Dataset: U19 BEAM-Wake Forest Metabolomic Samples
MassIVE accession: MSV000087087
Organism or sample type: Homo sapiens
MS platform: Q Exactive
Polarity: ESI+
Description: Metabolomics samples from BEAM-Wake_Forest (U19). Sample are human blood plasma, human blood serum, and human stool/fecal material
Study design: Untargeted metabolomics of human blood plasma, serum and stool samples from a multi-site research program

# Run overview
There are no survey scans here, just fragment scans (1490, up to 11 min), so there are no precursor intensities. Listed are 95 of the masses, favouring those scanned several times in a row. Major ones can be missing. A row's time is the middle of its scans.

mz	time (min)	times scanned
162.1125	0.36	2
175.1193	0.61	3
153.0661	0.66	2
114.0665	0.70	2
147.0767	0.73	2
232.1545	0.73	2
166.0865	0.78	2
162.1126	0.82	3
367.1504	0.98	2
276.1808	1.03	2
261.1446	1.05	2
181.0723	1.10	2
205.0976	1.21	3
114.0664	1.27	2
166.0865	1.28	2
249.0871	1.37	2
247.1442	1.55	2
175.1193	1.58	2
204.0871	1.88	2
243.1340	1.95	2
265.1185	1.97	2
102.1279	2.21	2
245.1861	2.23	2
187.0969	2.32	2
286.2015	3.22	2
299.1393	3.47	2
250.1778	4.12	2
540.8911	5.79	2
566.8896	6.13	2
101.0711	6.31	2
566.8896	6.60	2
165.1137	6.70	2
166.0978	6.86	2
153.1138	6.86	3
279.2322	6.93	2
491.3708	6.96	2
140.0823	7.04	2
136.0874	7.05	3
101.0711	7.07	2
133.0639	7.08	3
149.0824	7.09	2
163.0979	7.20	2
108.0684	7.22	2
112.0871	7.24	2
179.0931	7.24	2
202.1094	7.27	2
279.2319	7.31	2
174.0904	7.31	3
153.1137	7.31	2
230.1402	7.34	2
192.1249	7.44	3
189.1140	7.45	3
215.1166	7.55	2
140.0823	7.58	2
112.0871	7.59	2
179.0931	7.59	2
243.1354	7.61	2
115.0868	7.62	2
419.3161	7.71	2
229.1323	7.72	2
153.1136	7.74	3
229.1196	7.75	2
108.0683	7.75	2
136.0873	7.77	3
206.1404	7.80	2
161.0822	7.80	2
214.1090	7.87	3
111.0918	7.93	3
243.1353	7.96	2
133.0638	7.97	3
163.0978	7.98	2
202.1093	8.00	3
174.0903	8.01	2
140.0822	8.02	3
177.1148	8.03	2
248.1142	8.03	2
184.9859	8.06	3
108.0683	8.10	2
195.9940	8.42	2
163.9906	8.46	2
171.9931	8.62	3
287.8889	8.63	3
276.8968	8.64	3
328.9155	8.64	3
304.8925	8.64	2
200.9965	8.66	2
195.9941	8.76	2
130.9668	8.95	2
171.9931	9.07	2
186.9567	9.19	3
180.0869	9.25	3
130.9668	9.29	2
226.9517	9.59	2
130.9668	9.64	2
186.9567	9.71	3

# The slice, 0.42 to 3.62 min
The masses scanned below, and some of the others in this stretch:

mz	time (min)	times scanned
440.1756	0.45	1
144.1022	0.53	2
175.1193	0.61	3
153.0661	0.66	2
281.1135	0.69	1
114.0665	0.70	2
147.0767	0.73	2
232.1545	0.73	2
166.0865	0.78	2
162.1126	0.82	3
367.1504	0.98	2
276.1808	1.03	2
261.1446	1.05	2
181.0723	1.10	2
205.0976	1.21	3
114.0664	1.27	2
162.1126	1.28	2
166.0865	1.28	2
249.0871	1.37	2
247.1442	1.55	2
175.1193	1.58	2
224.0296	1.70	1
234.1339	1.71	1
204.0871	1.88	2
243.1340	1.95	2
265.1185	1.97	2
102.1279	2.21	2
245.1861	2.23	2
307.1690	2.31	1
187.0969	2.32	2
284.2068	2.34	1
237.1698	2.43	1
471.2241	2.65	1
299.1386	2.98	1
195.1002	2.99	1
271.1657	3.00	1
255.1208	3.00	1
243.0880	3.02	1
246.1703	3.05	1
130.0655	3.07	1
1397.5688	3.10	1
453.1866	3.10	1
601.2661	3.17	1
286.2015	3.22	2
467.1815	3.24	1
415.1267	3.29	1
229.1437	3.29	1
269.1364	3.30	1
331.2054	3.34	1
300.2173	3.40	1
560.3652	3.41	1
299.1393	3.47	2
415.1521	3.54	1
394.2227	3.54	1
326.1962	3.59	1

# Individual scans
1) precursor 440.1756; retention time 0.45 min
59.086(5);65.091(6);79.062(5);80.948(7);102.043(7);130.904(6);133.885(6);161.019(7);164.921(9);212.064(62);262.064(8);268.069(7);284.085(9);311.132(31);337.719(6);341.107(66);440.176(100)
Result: C16H27N5NaO8+; most likely C16H27N5O8 as [M+Na]+. No structure assigned. Confidence 0.94.
Ranked candidates for C16H27N5O8 [M+Na]+: 0.11 CC(C)C(NC(=O)CNC(=O)C(CC(N)=O)NC(=O)CCC(N)C(=O)O)C(=O)O (in silico); 0.89 not listed
Peak assignments: 59.086: C4H11+; 161.019: C4H5N2O5+; 212.064: C6H11N3NaO4+; 268.069: C9H10N5O5+; 311.132: C11H20N4NaO5+; 341.107: C11H18N4NaO7+ loss of C5H9NO; 440.176: C16H27N5NaO8+ precursor

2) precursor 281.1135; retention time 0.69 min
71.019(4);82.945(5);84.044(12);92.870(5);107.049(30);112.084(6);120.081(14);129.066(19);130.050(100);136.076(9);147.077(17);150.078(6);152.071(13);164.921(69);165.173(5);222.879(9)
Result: C13H17N2O5+; most likely C13H16N2O5 as [M+H]+. No structure assigned. Confidence 0.93. Class: Carboxylic acids and derivatives.
Ranked candidates for C13H16N2O5 [M+H]+: 0.21 NC(=O)CCC(NC(=O)Cc1ccc(O)cc1)C(=O)O (in silico); 0.08 3-hydroxyphenylacetoylglutamine, NC(=O)CCC(NC(=O)Cc1cccc(O)c1)C(=O)O; 0.71 not listed
Peak assignments: 84.044: C4H6NO+; 107.049: C7H7O+; 120.081: C8H10N+; 129.066: C5H9N2O2+; 130.050: C5H8NO3+; 136.076: C8H10NO+; 147.077: C5H11N2O3+; 152.071: C8H10NO2+

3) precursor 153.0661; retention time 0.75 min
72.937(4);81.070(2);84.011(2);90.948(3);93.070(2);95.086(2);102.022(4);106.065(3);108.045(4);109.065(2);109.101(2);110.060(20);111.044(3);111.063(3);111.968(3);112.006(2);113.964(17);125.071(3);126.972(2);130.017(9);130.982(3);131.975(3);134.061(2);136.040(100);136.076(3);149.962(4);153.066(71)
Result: C7H9N2O2+; most likely C7H8N2O2 as [M+H]+. No structure assigned. Confidence 0.90.
Peak assignments: 108.045: C6H6NO+ loss of CH3NO; 110.060: C6H8NO+ loss of HNCO; 136.040: C7H6NO2+ loss of NH3; 153.066: C7H9N2O2+ precursor

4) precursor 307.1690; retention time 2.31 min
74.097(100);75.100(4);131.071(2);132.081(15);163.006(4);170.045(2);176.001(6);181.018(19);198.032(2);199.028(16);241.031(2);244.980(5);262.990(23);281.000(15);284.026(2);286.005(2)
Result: Low-mass fragments fit 132.081 C9H10N+, 74.097 C4H12N+.

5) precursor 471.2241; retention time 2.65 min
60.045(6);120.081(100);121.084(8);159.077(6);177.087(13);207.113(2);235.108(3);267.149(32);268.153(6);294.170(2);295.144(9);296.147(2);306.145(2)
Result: C24H31N4O6+; most likely C24H30N4O6 as [M+H]+. No structure assigned. Confidence 1.00. Class: Polypeptides.
Ranked candidates for C24H30N4O6 [M+H]+: 0.21 CC(NC(=O)C(CO)NC(=O)C(Cc1ccccc1)NC(=O)C(N)Cc1ccccc1)C(=O)O (in silico); 0.79 not listed
Peak assignments: 60.045: C2H6NO+; 120.081: C8H10N+; 159.077: C6H11N2O3+; 177.087: C6H13N2O4+; 267.149: C17H19N2O+; 295.144: C18H19N2O2+

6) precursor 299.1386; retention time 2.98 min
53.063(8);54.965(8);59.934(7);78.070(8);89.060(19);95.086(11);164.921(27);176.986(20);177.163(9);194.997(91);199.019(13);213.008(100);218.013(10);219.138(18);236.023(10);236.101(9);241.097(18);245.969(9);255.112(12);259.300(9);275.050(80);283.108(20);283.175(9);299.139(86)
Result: Ion formula probably C17H19N2O3+. A better scan would help confirm this. Some main peaks are unassigned, so the spectrum may be mixed.

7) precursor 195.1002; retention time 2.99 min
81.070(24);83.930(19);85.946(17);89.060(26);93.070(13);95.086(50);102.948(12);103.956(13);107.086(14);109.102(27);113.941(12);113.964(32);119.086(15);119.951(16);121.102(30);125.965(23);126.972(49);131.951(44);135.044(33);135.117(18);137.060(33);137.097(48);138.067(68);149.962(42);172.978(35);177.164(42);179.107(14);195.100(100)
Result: Low-mass fragments fit 138.067 C6H8N3O+, 137.060 C8H9O2+, 135.117 C10H15+, 121.102 C9H13+, 119.086 C9H11+, 109.102 C8H13+, 107.086 C8H11+, 95.086 C7H11+, 93.070 C7H9+, 89.060 C4H9O2+, 81.070 C6H9+. Commonly read as 89.060 (polyethylene glycol unit), though other structures fit.

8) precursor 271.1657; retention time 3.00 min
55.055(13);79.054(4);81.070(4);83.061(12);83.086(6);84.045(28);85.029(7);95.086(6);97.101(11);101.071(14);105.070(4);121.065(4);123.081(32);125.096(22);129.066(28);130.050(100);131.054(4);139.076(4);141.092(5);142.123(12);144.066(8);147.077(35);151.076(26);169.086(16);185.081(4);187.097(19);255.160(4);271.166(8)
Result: Tentatively the lipid FA 8:1 amide of glutamine (C13H22N2O4, [M+H]+). Confidence 0.68.
Peak assignments: 55.055: C4H7+; 83.061: C4H7N2+; 83.086: C6H11+; 84.045: C4H6NO+; 85.029: C4H5O2+; 95.086: C7H11+; 97.101: C7H13+; 101.071: C4H9N2O+; 105.070: C8H9+; 121.065: C8H9O+; 123.081: C8H11O+; 125.096: C8H13O+; 129.066: C5H9N2O2+; 130.050: C5H8NO3+; 139.076: C8H11O2+; 141.092: C8H13O2+; 142.123: C8H16NO+; 144.066: C6H10NO3+; 147.077: C5H11N2O3+; 151.076: C9H11O2+; 169.086: C9H13O3+; 185.081: C9H13O4+ loss of C4H10N2; 187.097: C9H15O4+ loss of C4H8N2; 271.166: C13H23N2O4+ precursor

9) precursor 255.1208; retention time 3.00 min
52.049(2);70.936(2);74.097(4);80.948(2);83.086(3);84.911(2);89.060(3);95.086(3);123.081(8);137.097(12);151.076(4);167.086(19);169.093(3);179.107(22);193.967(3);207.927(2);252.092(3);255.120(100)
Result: C11H20NaO5+; most likely C11H20O5 as [M+Na]+. No structure assigned. This ion alone may not settle the call. Confidence 0.89.
Peak assignments: 83.086: C6H11+; 89.060: C4H9O2+; 95.086: C7H11+; 123.081: C8H11O+; 137.097: C9H13O+; 151.076: C9H11O2+; 179.107: C11H15O2+; 255.120: C11H20NaO5+ precursor

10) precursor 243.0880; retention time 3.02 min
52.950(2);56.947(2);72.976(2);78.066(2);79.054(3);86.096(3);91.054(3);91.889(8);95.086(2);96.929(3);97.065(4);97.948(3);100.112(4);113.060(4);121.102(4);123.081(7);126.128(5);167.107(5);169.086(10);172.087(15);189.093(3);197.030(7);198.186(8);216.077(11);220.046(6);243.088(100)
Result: Tentatively lumichrome, Cc1cc2nc3[nH]c(=O)[nH]c(=O)c3nc2cc1C (C12H10N4O2, [M+H]+).

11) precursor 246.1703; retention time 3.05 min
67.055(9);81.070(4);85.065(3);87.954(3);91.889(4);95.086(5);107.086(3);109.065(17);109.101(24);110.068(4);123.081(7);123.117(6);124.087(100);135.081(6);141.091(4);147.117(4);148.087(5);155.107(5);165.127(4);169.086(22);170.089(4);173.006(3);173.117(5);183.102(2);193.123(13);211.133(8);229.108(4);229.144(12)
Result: C12H24NO4+; most likely C12H20O4 as [M+NH4]+. No structure assigned.

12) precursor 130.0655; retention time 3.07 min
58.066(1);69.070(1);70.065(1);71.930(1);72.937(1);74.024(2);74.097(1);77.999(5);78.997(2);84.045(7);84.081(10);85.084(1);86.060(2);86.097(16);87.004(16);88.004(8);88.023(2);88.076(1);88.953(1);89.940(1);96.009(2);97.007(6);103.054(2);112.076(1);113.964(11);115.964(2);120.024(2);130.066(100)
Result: Ion formula probably C9H8N+. This spectrum alone may not be enough to confirm it.

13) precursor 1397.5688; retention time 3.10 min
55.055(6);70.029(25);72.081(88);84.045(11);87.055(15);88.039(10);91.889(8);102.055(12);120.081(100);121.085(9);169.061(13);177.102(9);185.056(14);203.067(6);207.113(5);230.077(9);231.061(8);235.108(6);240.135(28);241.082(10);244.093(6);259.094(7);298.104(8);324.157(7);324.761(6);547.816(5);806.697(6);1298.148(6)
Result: Low-mass fragments fit 169.061 C7H9N2O3+, 120.081 C8H10N+, 102.055 C4H8NO2+, 88.039 C3H6NO2+, 87.055 C3H7N2O+, 84.045 C4H6NO+, 72.081 C4H10N+, 70.029 C3H4NO+, 55.055 C4H7+. Commonly read as 120.081 (phenylalanine immonium), though other structures fit.

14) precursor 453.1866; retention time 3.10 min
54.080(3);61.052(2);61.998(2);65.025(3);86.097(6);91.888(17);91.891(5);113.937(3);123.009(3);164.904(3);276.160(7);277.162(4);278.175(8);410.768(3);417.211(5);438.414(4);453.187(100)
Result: Mass differences fit HCl to 417.211. Low-mass fragments fit 86.097 C5H12N+. Commonly read as 86.097 (leucine or isoleucine immonium), though other structures fit.

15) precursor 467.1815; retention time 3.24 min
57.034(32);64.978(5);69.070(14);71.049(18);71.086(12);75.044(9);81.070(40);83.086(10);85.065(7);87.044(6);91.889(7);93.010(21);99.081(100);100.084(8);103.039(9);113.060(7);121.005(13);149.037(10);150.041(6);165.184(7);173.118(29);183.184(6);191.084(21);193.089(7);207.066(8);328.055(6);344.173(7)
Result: Low-mass fragments fit 173.118 C9H17O3+, 113.060 C6H9O2+, 103.039 C4H7O3+, 99.081 C6H11O+, 87.044 C4H7O2+, 85.065 C5H9O+, 83.086 C6H11+, 81.070 C6H9+, 75.044 C3H7O2+, 71.086 C5H11+, 71.049 C4H7O+, 69.070 C5H9+, 57.034 C3H5O+.

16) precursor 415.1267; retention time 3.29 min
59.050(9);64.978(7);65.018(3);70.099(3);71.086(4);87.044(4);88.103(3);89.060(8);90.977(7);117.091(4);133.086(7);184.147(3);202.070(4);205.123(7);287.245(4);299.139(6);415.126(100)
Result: [M+Na]+ of C22H20N2O5; a weak lead is 7-Ethyl-10-hydroxycamptothecin, CCc1c2c(nc3ccc(O)cc13)-c1cc3c(c(=O)n1C2)COC(=O)C3(O)CC or something close to it.

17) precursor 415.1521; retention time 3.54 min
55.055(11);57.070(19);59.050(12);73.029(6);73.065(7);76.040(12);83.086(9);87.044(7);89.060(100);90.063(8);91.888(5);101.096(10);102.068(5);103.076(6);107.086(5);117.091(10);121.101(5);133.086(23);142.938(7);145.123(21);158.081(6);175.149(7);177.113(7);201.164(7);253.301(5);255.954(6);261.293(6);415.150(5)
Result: Ion formula probably C21H28KO6+. Confidence 0.50.
Peak assignments: 55.055: C4H7+; 57.070: C4H9+; 59.050: C3H7O+; 73.029: C3H5O2+; 73.065: C4H9O+; 83.086: C6H11+; 87.044: C4H7O2+; 101.096: C6H13O+; 103.076: C5H11O2+; 107.086: C8H11+; 117.091: C6H13O2+; 121.101: C9H13+; 142.938: C2KO5+; 145.123: C8H17O2+; 175.149: C13H19+; 201.164: C15H21+; 415.150: C21H28KO6+ precursor

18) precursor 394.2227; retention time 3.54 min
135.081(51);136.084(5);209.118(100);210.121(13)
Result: Level 3: C21H28O6 | [M+NH4]+ | Bisphenol A bis(2,3-dihydroxypropyl) ether or isomer | CC(C)(c1ccc(OCC(O)CO)cc1)c1ccc(OCC(O)CO)cc1. Class: Benzenoids > Benzene and substituted derivatives.
Peak assignments: 135.081: C9H11O+; 209.118: C12H17O3+

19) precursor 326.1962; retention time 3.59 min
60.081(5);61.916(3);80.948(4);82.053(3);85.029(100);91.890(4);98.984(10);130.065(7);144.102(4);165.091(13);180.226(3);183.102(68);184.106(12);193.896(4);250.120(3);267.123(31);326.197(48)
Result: Level 3: CAR 10:3;O | C17H27NO5 | [M+H]+.
Peak assignments: 60.081: C3H10N+; 85.029: C4H5O2+; 130.065: C9H8N+; 144.102: C7H14NO2+; 165.091: C10H13O2+; 183.102: C10H15O3+; 267.123: C14H19O5+ loss of C3H9N; 326.197: C17H28NO5+ precursor

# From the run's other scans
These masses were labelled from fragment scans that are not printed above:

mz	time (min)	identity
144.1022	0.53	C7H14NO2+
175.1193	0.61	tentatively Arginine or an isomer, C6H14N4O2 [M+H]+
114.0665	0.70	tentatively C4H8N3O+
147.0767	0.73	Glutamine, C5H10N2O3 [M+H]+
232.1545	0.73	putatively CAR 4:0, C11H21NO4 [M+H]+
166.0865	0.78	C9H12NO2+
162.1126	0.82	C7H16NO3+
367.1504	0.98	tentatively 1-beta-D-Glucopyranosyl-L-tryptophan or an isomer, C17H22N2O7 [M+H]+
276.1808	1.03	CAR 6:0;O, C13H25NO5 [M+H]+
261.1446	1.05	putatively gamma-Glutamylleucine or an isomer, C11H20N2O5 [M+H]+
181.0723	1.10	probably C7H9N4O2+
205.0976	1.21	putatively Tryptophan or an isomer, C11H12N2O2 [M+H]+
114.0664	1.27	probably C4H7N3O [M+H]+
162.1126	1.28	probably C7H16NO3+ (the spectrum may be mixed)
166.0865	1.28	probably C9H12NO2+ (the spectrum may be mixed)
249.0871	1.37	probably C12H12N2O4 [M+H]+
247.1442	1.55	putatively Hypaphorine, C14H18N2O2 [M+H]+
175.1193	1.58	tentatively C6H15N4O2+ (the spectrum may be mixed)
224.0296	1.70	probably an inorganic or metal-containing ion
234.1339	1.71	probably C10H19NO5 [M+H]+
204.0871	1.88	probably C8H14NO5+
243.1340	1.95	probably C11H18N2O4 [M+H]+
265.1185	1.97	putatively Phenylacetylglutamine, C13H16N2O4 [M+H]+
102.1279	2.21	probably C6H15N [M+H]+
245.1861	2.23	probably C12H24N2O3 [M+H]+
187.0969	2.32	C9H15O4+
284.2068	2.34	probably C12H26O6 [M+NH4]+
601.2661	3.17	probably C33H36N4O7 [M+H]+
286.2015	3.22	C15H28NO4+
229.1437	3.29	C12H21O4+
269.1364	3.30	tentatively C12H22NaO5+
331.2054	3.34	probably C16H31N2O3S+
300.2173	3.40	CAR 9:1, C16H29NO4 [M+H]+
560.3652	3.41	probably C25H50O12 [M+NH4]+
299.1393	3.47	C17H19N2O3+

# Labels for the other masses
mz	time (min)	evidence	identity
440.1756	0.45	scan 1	probably C16H27N5O8 [M+Na]+
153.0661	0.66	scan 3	probably C7H8N2O2 [M+H]+
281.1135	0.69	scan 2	probably C13H16N2O5 [M+H]+
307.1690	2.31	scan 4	not assigned
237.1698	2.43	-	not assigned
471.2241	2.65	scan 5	probably C24H30N4O6 [M+H]+
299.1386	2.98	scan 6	tentatively C17H19N2O3+ (the spectrum may be mixed)
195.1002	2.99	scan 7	not assigned
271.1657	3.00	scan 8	tentatively FA 8:1 amide of glutamine, C13H22N2O4 [M+H]+
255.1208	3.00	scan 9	probably C11H20O5 [M+Na]+
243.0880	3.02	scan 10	tentatively lumichrome, C12H10N4O2 [M+H]+
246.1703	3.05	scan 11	probably C12H20O4 [M+NH4]+
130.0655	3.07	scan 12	tentatively C9H8N+
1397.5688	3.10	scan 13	not assigned
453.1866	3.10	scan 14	not assigned
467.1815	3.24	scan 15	not assigned
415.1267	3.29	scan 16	tentatively 7-Ethyl-10-hydroxycamptothecin or an isomer, C22H20N2O5 [M+Na]+
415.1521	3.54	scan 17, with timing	probably [M+K]+ of the molecule that gives 394.2227 (tentatively Bisphenol A bis(2,3-dihydroxypropyl) ether or an isomer), usually a lab contaminant
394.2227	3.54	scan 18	tentatively Bisphenol A bis(2,3-dihydroxypropyl) ether or an isomer, C21H28O6 [M+NH4]+, usually a lab contaminant
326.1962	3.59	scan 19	CAR 10:3;O, C17H27NO5 [M+H]+

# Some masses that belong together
- At 3.54 min, 2 masses probably come from one molecule, tentatively Bisphenol A bis(2,3-dihydroxypropyl) ether or an isomer (C21H28O6), usually a lab contaminant: 394.2227 [M+NH4]+ and 415.1521 [M+K]+.